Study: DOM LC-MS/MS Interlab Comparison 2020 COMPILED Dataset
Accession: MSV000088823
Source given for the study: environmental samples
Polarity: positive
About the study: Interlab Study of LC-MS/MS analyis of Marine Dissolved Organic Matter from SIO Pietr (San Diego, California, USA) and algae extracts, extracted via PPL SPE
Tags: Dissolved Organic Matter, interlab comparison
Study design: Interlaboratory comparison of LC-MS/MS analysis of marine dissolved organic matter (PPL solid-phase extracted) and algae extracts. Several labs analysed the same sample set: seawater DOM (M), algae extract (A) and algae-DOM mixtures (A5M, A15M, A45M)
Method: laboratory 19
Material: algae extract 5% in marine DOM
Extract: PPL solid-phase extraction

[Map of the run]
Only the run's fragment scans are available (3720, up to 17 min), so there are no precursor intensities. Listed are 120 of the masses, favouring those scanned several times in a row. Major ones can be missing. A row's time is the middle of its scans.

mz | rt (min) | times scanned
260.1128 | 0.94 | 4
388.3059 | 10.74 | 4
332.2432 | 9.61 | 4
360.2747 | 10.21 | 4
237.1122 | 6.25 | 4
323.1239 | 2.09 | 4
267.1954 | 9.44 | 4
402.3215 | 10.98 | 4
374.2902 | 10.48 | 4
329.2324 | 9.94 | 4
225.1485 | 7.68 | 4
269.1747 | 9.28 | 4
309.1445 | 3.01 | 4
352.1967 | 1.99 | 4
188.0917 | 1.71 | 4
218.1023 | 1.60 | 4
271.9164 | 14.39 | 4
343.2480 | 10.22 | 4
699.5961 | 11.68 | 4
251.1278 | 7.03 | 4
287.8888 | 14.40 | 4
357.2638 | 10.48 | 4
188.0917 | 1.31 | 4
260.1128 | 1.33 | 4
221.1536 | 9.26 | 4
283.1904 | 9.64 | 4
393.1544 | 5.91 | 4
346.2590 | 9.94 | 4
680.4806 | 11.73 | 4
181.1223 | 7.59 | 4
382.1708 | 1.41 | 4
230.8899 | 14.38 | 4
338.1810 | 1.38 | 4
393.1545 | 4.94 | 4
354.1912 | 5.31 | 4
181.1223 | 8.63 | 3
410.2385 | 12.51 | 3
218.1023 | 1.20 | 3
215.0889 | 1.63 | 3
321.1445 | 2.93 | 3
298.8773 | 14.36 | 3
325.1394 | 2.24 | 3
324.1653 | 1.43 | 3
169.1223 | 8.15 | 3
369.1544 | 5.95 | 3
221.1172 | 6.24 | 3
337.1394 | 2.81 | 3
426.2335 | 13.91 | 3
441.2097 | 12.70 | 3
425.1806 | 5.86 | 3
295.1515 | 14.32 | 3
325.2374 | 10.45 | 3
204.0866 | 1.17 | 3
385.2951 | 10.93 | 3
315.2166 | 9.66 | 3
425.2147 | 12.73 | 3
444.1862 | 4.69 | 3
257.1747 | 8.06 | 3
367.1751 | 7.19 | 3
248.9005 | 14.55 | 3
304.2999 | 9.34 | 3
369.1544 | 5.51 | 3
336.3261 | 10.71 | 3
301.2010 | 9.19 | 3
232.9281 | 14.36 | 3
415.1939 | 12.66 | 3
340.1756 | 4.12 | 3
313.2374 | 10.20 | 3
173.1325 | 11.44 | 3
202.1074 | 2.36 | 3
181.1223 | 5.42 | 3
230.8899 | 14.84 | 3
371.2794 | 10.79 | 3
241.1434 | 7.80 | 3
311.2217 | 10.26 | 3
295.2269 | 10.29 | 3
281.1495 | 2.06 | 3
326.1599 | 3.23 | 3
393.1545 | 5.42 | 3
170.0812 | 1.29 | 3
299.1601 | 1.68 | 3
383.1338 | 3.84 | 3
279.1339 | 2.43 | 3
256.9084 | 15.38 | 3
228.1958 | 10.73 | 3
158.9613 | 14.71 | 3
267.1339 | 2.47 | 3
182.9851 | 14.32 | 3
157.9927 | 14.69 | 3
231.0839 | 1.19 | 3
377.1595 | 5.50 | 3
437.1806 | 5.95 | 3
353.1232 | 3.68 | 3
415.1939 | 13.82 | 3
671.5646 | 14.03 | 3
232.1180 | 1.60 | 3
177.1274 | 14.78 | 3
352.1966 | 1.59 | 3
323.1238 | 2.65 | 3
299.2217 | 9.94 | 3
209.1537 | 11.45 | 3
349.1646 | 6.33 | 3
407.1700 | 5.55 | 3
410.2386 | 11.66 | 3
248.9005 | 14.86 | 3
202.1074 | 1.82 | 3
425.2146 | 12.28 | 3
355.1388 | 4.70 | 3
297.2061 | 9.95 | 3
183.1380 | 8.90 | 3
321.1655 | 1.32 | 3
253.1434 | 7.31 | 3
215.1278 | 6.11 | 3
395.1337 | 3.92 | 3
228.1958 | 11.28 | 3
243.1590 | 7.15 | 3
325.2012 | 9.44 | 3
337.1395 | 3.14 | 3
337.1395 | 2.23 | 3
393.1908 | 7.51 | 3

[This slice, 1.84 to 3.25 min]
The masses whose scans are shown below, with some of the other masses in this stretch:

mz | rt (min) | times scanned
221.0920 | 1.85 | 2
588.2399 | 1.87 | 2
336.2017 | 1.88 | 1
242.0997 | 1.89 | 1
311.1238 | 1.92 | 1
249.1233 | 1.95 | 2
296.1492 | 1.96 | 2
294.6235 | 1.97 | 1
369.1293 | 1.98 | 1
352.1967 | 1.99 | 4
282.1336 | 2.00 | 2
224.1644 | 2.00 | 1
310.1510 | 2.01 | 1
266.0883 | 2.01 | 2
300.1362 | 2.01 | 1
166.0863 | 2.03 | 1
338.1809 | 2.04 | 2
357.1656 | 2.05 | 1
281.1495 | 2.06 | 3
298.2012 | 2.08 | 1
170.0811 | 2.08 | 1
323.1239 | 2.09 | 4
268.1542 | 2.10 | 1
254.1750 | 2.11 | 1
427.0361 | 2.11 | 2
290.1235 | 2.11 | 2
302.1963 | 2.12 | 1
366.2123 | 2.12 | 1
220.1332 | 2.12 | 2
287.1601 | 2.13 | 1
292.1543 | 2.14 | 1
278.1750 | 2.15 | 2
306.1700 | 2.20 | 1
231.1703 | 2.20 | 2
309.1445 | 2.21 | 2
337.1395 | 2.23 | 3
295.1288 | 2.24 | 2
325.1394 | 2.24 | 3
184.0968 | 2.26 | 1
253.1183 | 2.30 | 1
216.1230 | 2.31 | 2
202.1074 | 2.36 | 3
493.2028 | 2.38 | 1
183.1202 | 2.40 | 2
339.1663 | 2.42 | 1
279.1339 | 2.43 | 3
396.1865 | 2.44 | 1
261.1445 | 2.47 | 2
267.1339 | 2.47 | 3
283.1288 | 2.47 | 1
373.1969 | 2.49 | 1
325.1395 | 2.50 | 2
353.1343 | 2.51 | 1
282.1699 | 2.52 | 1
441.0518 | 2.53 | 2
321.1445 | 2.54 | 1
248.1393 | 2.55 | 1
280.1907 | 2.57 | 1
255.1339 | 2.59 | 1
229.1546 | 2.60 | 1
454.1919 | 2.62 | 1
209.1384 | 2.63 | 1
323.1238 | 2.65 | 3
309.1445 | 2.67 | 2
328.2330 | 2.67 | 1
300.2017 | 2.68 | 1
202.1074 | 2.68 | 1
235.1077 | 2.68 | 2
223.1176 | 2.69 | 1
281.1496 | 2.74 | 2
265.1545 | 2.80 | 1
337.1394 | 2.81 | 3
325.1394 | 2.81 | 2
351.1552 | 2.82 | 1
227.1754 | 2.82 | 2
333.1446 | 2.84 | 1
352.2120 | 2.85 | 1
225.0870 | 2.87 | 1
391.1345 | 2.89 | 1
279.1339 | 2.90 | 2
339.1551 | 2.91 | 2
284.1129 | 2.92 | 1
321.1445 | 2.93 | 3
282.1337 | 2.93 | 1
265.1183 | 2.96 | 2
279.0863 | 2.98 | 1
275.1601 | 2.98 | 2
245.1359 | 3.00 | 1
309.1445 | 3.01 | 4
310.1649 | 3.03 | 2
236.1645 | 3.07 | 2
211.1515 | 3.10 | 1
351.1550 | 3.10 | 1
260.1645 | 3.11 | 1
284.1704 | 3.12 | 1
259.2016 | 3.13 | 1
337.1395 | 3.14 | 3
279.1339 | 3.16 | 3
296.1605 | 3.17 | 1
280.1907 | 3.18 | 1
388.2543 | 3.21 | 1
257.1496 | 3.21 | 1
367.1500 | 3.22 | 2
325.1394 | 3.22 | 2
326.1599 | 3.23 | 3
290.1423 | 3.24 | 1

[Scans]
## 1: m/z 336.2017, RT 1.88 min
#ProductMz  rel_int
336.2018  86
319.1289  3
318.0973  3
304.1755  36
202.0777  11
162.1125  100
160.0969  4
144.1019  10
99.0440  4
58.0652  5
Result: Likely formula C15H29NO7 ([M+H]+, ion C15H30NO7+). Confidence 0.74.
Annotated peaks: m/z 336.2018 C15H30NO7+ precursor; m/z 304.1755 C14H26NO6+ loss of CH4O; m/z 162.1125 C7H16NO3+; m/z 144.1019 C7H14NO2+; m/z 99.0440 C5H7O2+; m/z 58.0652 C3H8N+

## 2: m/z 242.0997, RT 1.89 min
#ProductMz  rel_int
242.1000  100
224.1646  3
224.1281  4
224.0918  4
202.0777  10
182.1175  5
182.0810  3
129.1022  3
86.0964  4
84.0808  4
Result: The ion is C9H17NNaO5+. Another ion of the same compound would help confirm this.

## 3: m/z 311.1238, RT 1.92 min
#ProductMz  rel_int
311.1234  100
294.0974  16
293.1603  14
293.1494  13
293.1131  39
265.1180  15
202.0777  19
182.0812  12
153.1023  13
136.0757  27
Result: Likely formula C14H18N2O6 ([M+H]+, ion C14H19N2O6+). Confidence 0.91.
Possible structures for C14H18N2O6 [M+H]+ (probability): NC(=O)CCC(NC(Cc1ccc(O)cc1)C(=O)O)C(=O)O (0.21); Glutamyltyrosine, NC(CCC(=O)NC(Cc1ccc(O)cc1)C(=O)O)C(=O)O (0.15); other (0.64)
Annotated peaks: m/z 311.1234 C14H19N2O6+ precursor; m/z 294.0974 C14H16NO6+ loss of NH3; m/z 293.1131 C14H17N2O5+ loss of H2O; m/z 265.1180 C13H17N2O4+ loss of CH2O2; m/z 182.0812 C9H12NO3+; m/z 153.1023 C8H13N2O+; m/z 136.0757 C8H10NO+

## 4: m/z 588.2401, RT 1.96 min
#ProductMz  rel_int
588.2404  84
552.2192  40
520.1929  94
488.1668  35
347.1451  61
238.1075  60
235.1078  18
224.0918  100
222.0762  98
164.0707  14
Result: Tentative formulas, best first: C25H38N3O13+, score 0.14. Losses from the precursor: 2 H2O to 552.2192.

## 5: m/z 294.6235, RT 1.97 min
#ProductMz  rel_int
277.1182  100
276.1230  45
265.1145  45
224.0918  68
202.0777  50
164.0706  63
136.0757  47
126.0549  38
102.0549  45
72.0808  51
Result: Fragments with one fitting formula: 72.0808 C4H10N+.

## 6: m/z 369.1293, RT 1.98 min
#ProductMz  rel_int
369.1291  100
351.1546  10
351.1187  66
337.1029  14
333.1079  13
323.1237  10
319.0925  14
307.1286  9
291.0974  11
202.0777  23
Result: Likely formula C16H20N2O8 ([M+H]+, ion C16H21N2O8+). Confidence 0.82.
Annotated peaks: m/z 369.1291 C16H21N2O8+ precursor; m/z 351.1187 C16H19N2O7+ loss of H2O; m/z 337.1029 C15H17N2O7+ loss of CH4O; m/z 333.1079 C16H17N2O6+ loss of 2 H2O; m/z 323.1237 C15H19N2O6+ loss of CH2O2; m/z 319.0925 C15H15N2O6+; m/z 307.1286 C15H19N2O5+ loss of CH2O3; m/z 291.0974 C14H15N2O5+ loss of C2H6O3

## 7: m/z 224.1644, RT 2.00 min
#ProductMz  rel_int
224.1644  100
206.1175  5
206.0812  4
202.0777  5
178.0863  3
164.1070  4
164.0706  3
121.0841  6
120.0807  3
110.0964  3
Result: Ion formula probably C13H22NO2+. A better scan would help confirm this.

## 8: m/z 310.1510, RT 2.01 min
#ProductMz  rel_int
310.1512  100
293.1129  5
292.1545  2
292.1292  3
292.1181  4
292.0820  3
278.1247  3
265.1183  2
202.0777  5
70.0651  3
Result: Reads as calcium adduct ion (CaC15H28NOS+). Confidence 0.51.

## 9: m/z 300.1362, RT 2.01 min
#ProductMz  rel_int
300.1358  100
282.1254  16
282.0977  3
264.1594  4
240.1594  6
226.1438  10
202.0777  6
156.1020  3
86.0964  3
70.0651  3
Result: Ion formula probably C15H23ClNO3+. A better scan would help confirm this. Confidence 0.72.
Annotated peaks: m/z 300.1358 C15H23ClNO3+ precursor; m/z 282.1254 C15H21ClNO2+ loss of H2O; m/z 264.1594 C15H22NO3+ loss of HCl; m/z 240.1594 C13H22NO3+ loss of C2HCl; m/z 226.1438 C12H20NO3+ loss of C3H3Cl; m/z 156.1020 C8H14NO2+; m/z 86.0964 C5H12N+; m/z 70.0651 C4H8N+

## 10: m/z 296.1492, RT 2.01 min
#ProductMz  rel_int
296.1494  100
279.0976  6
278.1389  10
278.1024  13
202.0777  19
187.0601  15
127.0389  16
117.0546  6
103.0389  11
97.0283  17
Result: The ion is C15H22NO5+. Confidence 0.96.
Annotated peaks: m/z 296.1494 C15H22NO5+ precursor; m/z 278.1389 C15H20NO4+ loss of H2O; m/z 187.0601 C8H11O5+; m/z 127.0389 C6H7O3+; m/z 117.0546 C5H9O3+; m/z 103.0389 C4H7O3+; m/z 97.0283 C5H5O2+

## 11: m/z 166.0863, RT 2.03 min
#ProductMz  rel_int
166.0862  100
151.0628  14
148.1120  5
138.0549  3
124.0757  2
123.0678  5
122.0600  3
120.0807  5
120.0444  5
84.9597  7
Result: The ion is C9H12NO2+. Confidence 1.00.
Annotated peaks: m/z 166.0862 C9H12NO2+ precursor; m/z 151.0628 C8H9NO2+•; m/z 138.0549 C7H8NO2+ loss of C2H4; m/z 124.0757 C7H10NO+ loss of C2H2O; m/z 122.0600 C7H8NO+ loss of C2H4O; m/z 120.0807 C8H10N+ loss of CH2O2; m/z 120.0444 C7H6NO+ loss of C2H6O

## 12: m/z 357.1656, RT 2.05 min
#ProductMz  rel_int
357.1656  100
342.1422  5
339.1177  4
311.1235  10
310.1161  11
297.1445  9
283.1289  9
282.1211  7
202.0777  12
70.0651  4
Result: Ion formula probably C16H25N2O7+. Another ion of the same compound would help confirm this. Confidence 0.68.
Annotated peaks: m/z 357.1656 C16H25N2O7+ precursor; m/z 342.1422 C15H22N2O7+•; m/z 311.1235 C14H19N2O6+ loss of C2H6O; m/z 310.1161 C14H18N2O6+•; m/z 297.1445 C14H21N2O5+ loss of C2H4O2; m/z 283.1289 C13H19N2O5+ loss of C3H6O2; m/z 282.1211 C13H18N2O5+•; m/z 70.0651 C4H8N+

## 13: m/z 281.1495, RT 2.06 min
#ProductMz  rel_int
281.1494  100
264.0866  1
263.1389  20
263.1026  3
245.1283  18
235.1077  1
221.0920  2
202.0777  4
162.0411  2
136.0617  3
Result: The ion is C14H21N2O4+. A better scan would help confirm this. Confidence 0.93.
Annotated peaks: m/z 281.1494 C14H21N2O4+ precursor; m/z 263.1389 C14H19N2O3+ loss of H2O; m/z 245.1283 C14H17N2O2+ loss of 2 H2O; m/z 235.1077 C12H15N2O3+ loss of C2H6O; m/z 221.0920 C11H13N2O3+ loss of C3H8O

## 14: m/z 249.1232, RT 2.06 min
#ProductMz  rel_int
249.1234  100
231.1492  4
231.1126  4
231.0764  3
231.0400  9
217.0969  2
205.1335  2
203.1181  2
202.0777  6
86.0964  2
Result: Ion formula probably C13H17N2O3+. A better scan would help confirm this. Confidence 0.82.
Annotated peaks: m/z 249.1234 C13H17N2O3+ precursor; m/z 231.1126 C13H15N2O2+ loss of H2O; m/z 217.0969 C12H13N2O2+ loss of CH4O; m/z 205.1335 C12H17N2O+ loss of CO2; m/z 203.1181 C12H15N2O+ loss of CH2O2; m/z 86.0964 C5H12N+

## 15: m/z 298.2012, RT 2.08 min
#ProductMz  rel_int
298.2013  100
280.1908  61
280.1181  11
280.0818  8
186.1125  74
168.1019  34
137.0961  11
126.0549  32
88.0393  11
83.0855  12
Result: The ion is C16H28NO4+. Confidence 1.00.
Annotated peaks: m/z 298.2013 C16H28NO4+ precursor; m/z 280.1908 C16H26NO3+ loss of H2O; m/z 186.1125 C9H16NO3+; m/z 168.1019 C9H14NO2+; m/z 137.0961 C9H13O+; m/z 126.0549 C6H8NO2+; m/z 88.0393 C3H6NO2+; m/z 83.0855 C6H11+

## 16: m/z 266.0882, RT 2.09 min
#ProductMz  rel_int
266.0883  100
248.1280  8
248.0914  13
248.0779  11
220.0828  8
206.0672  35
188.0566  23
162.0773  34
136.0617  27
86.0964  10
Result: Likely formula C10H11N5O4 ([M+H]+, ion C10H12N5O4+). Confidence 0.89.
Annotated peaks: m/z 266.0883 C10H12N5O4+ precursor; m/z 248.0779 C10H10N5O3+ loss of H2O; m/z 220.0828 C9H10N5O2+ loss of CH2O2; m/z 206.0672 C8H8N5O2+ loss of C2H4O2; m/z 188.0566 C8H6N5O+ loss of C2H6O3; m/z 162.0773 C7H8N5+; m/z 136.0617 C5H6N5+

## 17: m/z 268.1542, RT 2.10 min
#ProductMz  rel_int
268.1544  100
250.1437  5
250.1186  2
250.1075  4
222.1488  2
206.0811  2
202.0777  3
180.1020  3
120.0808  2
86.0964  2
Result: Ion formula probably C14H22NO4+. Confidence 0.59.
Annotated peaks: m/z 268.1544 C14H22NO4+ precursor; m/z 250.1437 C14H20NO3+ loss of H2O; m/z 222.1488 C13H20NO2+ loss of CH2O2; m/z 206.0811 C11H12NO3+; m/z 180.1020 C10H14NO2+ loss of C4H8O2; m/z 120.0808 C8H10N+; m/z 86.0964 C5H12N+

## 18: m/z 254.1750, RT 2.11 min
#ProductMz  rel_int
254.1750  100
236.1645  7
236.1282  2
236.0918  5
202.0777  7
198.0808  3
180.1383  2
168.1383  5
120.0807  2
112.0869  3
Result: Ion formula probably C14H24NO3+.

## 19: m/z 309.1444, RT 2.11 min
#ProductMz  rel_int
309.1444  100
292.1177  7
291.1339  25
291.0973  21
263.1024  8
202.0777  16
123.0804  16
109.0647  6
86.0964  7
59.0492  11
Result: The ion is C15H21N2O5+. A better scan would help confirm this. Confidence 0.92.
Annotated peaks: m/z 309.1444 C15H21N2O5+ precursor; m/z 292.1177 C15H18NO5+ loss of NH3; m/z 291.1339 C15H19N2O4+ loss of H2O; m/z 263.1024 C13H15N2O4+ loss of C2H6O; m/z 109.0647 C7H9O+; m/z 86.0964 C5H12N+; m/z 59.0492 C3H7O+

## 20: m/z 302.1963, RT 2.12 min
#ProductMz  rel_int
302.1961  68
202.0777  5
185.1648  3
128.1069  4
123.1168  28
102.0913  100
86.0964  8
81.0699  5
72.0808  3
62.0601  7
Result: Tentatively CC1(C)CC(OC(=O)CCC(=O)O)CC(C)(C)N1CCO (C15H27NO5, [M+H]+). Confidence 0.63.
Possible structures for C15H27NO5 [M+H]+ (probability): CC1(C)CC(OC(=O)CCC(=O)O)CC(C)(C)N1CCO (0.63); CC1(C)CC(O)CC(C)(C)N1CCOC(=O)CCC(=O)O (0.05); CCON1C(C)(C)CC(OC(=O)CCC(=O)O)CC1(C)C (0.04); CC(O)N1C(C)(C)CC(OC(=O)CCC(=O)O)CC1(C)C (0.03); other (0.25)
Annotated peaks: m/z 302.1961 C15H28NO5+ precursor; m/z 123.1168 C9H15+; m/z 102.0913 C5H12NO+; m/z 86.0964 C5H12N+; m/z 81.0699 C6H9+; m/z 62.0601 C2H8NO+

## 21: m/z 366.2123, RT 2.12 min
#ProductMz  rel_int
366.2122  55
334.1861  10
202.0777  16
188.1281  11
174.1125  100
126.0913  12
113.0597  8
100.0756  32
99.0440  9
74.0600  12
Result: Likely formula C16H31NO8 ([M+H]+, ion C16H32NO8+). Confidence 0.93.
Annotated peaks: m/z 366.2122 C16H32NO8+ precursor; m/z 334.1861 C15H28NO7+ loss of CH4O; m/z 188.1281 C9H18NO3+; m/z 174.1125 C8H16NO3+; m/z 126.0913 C7H12NO+; m/z 113.0597 C6H9O2+; m/z 100.0756 C5H10NO+; m/z 99.0440 C5H7O2+; m/z 74.0600 C3H8NO+

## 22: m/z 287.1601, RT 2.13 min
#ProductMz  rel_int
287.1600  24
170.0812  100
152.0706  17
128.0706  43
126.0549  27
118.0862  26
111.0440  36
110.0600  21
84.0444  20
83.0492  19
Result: The ion is C13H23N2O5+. Confidence 0.98.
Annotated peaks: m/z 287.1600 C13H23N2O5+ precursor; m/z 170.0812 C8H12NO3+; m/z 152.0706 C8H10NO2+; m/z 128.0706 C6H10NO2+; m/z 126.0549 C6H8NO2+; m/z 118.0862 C5H12NO2+; m/z 111.0440 C6H7O2+; m/z 110.0600 C6H8NO+; m/z 84.0444 C4H6NO+; m/z 83.0492 C5H7O+

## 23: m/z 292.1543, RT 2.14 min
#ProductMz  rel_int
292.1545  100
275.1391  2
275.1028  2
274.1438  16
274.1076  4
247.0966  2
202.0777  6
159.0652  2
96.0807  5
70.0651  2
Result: Likely formula C16H21NO4 ([M+H]+, ion C16H22NO4+). Confidence 0.71.
Possible structures for C16H21NO4 [M+H]+ (probability): O=C1CC2CC3C(=O)C4(O)N5CCCC13C4(C2)C(O)CC5 (0.17); O=C1C=C2C(O)(CCCN3CCC4=CCC(O)CC423)CO1 (0.07); other (0.76)
Annotated peaks: m/z 292.1545 C16H22NO4+ precursor; m/z 274.1438 C16H20NO3+ loss of H2O; m/z 247.0966 C14H15O4+ loss of C2H7N; m/z 159.0652 C7H11O4+; m/z 96.0807 C6H10N+; m/z 70.0651 C4H8N+

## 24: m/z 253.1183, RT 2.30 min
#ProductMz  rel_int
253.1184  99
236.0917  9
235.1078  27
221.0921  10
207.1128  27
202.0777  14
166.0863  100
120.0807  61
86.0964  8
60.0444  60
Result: [M+H]+ of C12H16N2O4. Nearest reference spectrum Ser-phe, NC(CO)C(=O)NC(Cc1ccccc1)C(=O)O; the fit is partial, so an isomer is as likely.
Annotated peaks: m/z 253.1184 C12H17N2O4+ precursor; m/z 235.1078 C12H15N2O3+ loss of H2O; m/z 207.1128 C11H15N2O2+ loss of CH2O2; m/z 166.0863 C9H12NO2+ loss of C3H5NO2; m/z 120.0807 C8H10N+; m/z 86.0964 C5H12N+; m/z 60.0444 C2H6NO+

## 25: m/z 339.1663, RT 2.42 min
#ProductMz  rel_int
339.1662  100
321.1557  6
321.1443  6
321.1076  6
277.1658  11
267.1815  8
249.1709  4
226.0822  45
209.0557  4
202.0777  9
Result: Ion formula probably C15H23N4O5+. Confidence 0.81.
Annotated peaks: m/z 339.1662 C15H23N4O5+ precursor; m/z 321.1557 C15H21N4O4+ loss of H2O; m/z 277.1658 C14H21N4O2+ loss of CH2O3; m/z 267.1815 C13H23N4O2+ loss of C2O3; m/z 249.1709 C13H21N4O+ loss of C2H2O4; m/z 226.0822 C9H12N3O4+; m/z 209.0557 C9H9N2O4+

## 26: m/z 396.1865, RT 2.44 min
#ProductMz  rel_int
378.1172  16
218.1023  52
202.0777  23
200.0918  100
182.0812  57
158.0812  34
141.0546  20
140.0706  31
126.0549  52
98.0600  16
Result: Likely formula C16H29NO10 ([M+H]+, ion C16H30NO10+). Confidence 0.94.
Annotated peaks: m/z 218.1023 C9H16NO5+; m/z 200.0918 C9H14NO4+; m/z 182.0812 C9H12NO3+; m/z 158.0812 C7H12NO3+; m/z 141.0546 C7H9O3+; m/z 140.0706 C7H10NO2+; m/z 126.0549 C6H8NO2+; m/z 98.0600 C5H8NO+

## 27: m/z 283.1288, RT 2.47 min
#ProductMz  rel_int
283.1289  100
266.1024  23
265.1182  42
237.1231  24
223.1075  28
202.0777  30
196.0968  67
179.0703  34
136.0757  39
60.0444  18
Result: The ion is C13H19N2O5+. Confidence 1.00.
Annotated peaks: m/z 283.1289 C13H19N2O5+ precursor; m/z 266.1024 C13H16NO5+ loss of NH3; m/z 265.1182 C13H17N2O4+ loss of H2O; m/z 237.1231 C12H17N2O3+ loss of CH2O2; m/z 223.1075 C11H15N2O3+ loss of C2H4O2; m/z 196.0968 C10H14NO3+ loss of C3H5NO2; m/z 179.0703 C10H11O3+; m/z 136.0757 C8H10NO+; m/z 60.0444 C2H6NO+

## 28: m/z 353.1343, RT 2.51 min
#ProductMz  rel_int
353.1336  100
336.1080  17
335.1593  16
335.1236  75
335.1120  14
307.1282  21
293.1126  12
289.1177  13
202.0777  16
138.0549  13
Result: The ion is C16H21N2O7+. Confidence 0.96.
Annotated peaks: m/z 353.1336 C16H21N2O7+ precursor; m/z 336.1080 C16H18NO7+ loss of NH3; m/z 335.1236 C16H19N2O6+ loss of H2O; m/z 307.1282 C15H19N2O5+ loss of CH2O2; m/z 293.1126 C14H17N2O5+ loss of C2H4O2; m/z 289.1177 C15H17N2O4+ loss of CH2O2 + H2O; m/z 138.0549 C7H8NO2+

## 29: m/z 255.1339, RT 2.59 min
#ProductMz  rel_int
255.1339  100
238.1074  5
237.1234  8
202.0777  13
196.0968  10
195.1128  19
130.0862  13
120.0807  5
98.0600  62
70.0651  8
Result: The ion is C12H19N2O4+. Confidence 0.99.
Annotated peaks: m/z 255.1339 C12H19N2O4+ precursor; m/z 238.1074 C12H16NO4+ loss of NH3; m/z 237.1234 C12H17N2O3+ loss of H2O; m/z 196.0968 C10H14NO3+ loss of C2H5NO; m/z 195.1128 C10H15N2O2+ loss of C2H4O2; m/z 130.0862 C6H12NO2+; m/z 120.0807 C8H10N+; m/z 98.0600 C5H8NO+; m/z 70.0651 C4H8N+

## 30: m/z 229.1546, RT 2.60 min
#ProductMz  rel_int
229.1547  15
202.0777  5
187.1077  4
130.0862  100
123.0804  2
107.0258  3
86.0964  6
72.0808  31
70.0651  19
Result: Likely formula C11H20N2O3 ([M+H]+, ion C11H21N2O3+). Confidence 0.97.
Annotated peaks: m/z 229.1547 C11H21N2O3+ precursor; m/z 130.0862 C6H12NO2+ loss of C5H9NO; m/z 86.0964 C5H12N+; m/z 72.0808 C4H10N+; m/z 70.0651 C4H8N+

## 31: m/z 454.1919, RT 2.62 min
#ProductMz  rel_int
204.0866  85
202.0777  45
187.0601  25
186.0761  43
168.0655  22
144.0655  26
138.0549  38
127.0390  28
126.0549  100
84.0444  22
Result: Likely formula C18H31NO12 ([M+H]+, ion C18H32NO12+). Confidence 0.97.
Annotated peaks: m/z 204.0866 C8H14NO5+; m/z 187.0601 C8H11O5+; m/z 186.0761 C8H12NO4+; m/z 168.0655 C8H10NO3+; m/z 144.0655 C6H10NO3+; m/z 138.0549 C7H8NO2+; m/z 127.0390 C6H7O3+; m/z 126.0549 C6H8NO2+; m/z 84.0444 C4H6NO+

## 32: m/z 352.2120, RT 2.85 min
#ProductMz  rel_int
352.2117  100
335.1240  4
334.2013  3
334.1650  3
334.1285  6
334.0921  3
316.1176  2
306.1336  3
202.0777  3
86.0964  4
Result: Ion formula probably C19H30NO5+. Another ion of the same compound would help confirm this.

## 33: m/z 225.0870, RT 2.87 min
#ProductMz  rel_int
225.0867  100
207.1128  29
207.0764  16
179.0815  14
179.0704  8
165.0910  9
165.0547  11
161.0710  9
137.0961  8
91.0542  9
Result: Ion formula probably C10H13N2O4+. Confidence 0.72.
Annotated peaks: m/z 225.0867 C10H13N2O4+ precursor; m/z 207.0764 C10H11N2O3+ loss of H2O; m/z 179.0815 C9H11N2O2+ loss of CH2O2; m/z 165.0547 C9H9O3+ loss of CH4N2O; m/z 161.0710 C9H9N2O+ loss of CH2O2 + H2O; m/z 137.0961 C9H13O+ loss of CN2O3; m/z 91.0542 C7H7+

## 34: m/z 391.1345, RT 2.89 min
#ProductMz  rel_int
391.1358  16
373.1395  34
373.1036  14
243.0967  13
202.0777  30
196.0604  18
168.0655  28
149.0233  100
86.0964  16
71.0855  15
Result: Ion formula probably C15H23N2O10+. A better scan would help confirm this. Confidence 0.71.
Annotated peaks: m/z 391.1358 C15H23N2O10+ precursor; m/z 243.0967 C10H15N2O5+; m/z 196.0604 C9H10NO4+; m/z 168.0655 C8H10NO3+; m/z 149.0233 C8H5O3+; m/z 86.0964 C5H12N+; m/z 71.0855 C5H11+

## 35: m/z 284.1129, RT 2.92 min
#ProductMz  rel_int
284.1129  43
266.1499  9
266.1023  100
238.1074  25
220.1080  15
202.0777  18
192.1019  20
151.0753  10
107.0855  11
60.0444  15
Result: Likely formula C13H17NO6 ([M+H]+, ion C13H18NO6+). Confidence 0.84.
Annotated peaks: m/z 284.1129 C13H18NO6+ precursor; m/z 266.1023 C13H16NO5+ loss of H2O; m/z 238.1074 C12H16NO4+ loss of CH2O2; m/z 192.1019 C11H14NO2+ loss of C2H4O4; m/z 151.0753 C9H11O2+; m/z 107.0855 C8H11+; m/z 60.0444 C2H6NO+

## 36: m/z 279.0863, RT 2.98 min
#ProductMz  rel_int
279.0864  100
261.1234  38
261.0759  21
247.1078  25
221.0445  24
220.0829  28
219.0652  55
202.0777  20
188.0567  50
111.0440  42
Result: Losses from the precursor: H2O to 261.0759, C2H4O2 to 219.0652. Fragments with one fitting formula: 111.0440 C6H7O2+.

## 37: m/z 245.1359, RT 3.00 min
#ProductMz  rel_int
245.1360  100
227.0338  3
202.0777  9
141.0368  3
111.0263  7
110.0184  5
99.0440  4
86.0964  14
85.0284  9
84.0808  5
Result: Fragments with one fitting formula: 86.0964 C5H12N+, 84.0808 C5H10N+.

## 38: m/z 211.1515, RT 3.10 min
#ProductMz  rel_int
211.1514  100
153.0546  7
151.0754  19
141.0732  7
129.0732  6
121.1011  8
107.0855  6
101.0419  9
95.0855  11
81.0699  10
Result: Ion formula probably C13H23S+. Confidence 0.79.
Annotated peaks: m/z 211.1514 C13H23S+ precursor; m/z 141.0732 C8H13S+ loss of C5H10; m/z 129.0732 C7H13S+ loss of C6H10; m/z 107.0855 C8H11+; m/z 101.0419 C5H9S+; m/z 95.0855 C7H11+; m/z 81.0699 C6H9+

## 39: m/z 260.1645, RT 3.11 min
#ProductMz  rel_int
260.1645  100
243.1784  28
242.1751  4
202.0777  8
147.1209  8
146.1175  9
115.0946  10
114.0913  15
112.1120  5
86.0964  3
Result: The ion is C16H22NO2+. A better scan would help confirm this.

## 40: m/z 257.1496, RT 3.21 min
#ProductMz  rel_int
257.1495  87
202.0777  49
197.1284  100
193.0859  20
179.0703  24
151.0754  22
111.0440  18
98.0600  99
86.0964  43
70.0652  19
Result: Ion formula probably C12H21N2O4+. Another ion of the same compound would help confirm this. Confidence 0.89.
Annotated peaks: m/z 257.1495 C12H21N2O4+ precursor; m/z 197.1284 C10H17N2O2+ loss of C2H4O2; m/z 193.0859 C11H13O3+; m/z 179.0703 C10H11O3+; m/z 151.0754 C9H11O2+; m/z 111.0440 C6H7O2+; m/z 98.0600 C5H8NO+; m/z 86.0964 C5H12N+; m/z 70.0652 C4H8N+

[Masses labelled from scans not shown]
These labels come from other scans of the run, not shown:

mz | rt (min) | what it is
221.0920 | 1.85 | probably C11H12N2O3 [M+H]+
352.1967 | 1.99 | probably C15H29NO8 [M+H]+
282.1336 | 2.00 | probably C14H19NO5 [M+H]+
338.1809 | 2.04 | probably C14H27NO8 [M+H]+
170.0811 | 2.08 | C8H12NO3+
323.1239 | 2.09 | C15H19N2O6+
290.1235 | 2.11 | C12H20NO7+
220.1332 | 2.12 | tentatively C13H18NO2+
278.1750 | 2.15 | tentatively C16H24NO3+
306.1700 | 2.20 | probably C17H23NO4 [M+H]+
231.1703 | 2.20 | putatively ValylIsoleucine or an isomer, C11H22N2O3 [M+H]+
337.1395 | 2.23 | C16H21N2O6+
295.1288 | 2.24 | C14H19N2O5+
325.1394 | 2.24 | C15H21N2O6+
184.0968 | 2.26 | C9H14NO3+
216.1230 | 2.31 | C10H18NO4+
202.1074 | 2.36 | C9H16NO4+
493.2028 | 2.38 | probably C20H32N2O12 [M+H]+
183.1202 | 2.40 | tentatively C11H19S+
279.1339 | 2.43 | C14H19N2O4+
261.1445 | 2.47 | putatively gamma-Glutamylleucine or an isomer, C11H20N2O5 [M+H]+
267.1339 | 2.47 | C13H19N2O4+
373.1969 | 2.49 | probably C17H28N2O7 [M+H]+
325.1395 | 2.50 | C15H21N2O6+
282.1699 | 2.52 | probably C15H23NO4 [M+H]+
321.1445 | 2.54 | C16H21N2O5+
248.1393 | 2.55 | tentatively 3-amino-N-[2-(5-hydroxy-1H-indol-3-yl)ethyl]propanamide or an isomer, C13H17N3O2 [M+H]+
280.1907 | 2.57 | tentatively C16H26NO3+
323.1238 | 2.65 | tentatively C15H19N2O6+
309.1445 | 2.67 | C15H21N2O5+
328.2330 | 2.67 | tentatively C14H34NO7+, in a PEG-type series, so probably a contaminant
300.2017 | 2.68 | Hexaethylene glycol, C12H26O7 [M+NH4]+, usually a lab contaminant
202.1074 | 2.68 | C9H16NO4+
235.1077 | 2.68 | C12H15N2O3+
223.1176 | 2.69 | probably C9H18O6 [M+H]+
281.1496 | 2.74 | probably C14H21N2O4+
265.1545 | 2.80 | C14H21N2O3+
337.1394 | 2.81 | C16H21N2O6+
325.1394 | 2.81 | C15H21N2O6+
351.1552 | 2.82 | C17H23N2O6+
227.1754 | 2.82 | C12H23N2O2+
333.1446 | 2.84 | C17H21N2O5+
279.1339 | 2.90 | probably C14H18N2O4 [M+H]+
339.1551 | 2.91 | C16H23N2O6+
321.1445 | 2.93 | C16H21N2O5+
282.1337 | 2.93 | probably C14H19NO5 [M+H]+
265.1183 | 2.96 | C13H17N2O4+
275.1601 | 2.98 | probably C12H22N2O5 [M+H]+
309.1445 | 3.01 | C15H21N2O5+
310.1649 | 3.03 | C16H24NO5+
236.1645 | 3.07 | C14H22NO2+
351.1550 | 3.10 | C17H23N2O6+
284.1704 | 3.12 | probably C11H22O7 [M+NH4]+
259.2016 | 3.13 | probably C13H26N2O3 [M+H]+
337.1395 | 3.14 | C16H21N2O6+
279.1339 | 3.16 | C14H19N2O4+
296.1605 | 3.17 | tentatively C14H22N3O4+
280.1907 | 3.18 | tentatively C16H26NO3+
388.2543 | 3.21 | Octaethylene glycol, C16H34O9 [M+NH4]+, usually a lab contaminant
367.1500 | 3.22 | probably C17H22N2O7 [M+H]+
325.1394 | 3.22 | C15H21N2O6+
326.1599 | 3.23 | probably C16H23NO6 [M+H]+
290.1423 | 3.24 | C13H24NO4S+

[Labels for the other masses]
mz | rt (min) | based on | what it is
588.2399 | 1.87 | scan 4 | not assigned
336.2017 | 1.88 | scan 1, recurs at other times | probably C15H29NO7 [M+H]+ (perhaps background, or a peak's tail)
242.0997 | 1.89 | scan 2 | probably C9H17NNaO5+
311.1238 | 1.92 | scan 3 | probably C14H18N2O6 [M+H]+
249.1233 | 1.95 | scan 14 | tentatively C13H17N2O3+
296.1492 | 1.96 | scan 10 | C15H22NO5+
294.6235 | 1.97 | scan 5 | not assigned
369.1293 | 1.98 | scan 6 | probably C16H20N2O8 [M+H]+
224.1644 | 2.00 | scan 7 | tentatively C13H22NO2+
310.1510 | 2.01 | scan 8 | probably a calcium adduct ion
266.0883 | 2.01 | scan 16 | probably C10H11N5O4 [M+H]+
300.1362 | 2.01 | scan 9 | tentatively C15H23ClNO3+
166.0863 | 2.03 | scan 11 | C9H12NO2+
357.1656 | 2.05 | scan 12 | tentatively C16H25N2O7+
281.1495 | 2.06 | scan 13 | probably C14H21N2O4+
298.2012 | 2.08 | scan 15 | C16H28NO4+
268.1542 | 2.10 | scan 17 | tentatively C14H22NO4+
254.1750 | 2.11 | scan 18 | tentatively C14H24NO3+
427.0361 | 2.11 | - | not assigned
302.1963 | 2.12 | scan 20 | tentatively CC1(C)CC(OC(=O)CCC(=O)O)CC(C)(C)N1CCO, C15H27NO5 [M+H]+, usually a lab contaminant
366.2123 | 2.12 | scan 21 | probably C16H31NO8 [M+H]+
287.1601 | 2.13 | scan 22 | C13H23N2O5+
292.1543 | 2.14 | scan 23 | probably C16H21NO4 [M+H]+
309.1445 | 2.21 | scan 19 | probably C15H21N2O5+
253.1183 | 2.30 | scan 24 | tentatively Ser-phe or an isomer, C12H16N2O4 [M+H]+
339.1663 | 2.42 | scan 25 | tentatively C15H23N4O5+
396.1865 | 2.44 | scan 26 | probably C16H29NO10 [M+H]+
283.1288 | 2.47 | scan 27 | C13H19N2O5+
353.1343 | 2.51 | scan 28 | C16H21N2O7+
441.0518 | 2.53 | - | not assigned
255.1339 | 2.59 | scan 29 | C12H19N2O4+
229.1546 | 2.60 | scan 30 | probably C11H20N2O3 [M+H]+
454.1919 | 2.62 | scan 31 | probably C18H31NO12 [M+H]+
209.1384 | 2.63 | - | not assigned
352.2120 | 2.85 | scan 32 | tentatively C19H30NO5+
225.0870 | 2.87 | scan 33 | tentatively C10H13N2O4+
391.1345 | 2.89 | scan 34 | tentatively C15H23N2O10+
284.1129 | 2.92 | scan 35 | probably C13H17NO6 [M+H]+
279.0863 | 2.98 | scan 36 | not assigned
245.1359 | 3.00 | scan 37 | not assigned
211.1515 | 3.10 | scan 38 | tentatively C13H23S+
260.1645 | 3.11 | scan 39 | probably C16H22NO2+
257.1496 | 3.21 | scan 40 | tentatively C12H21N2O4+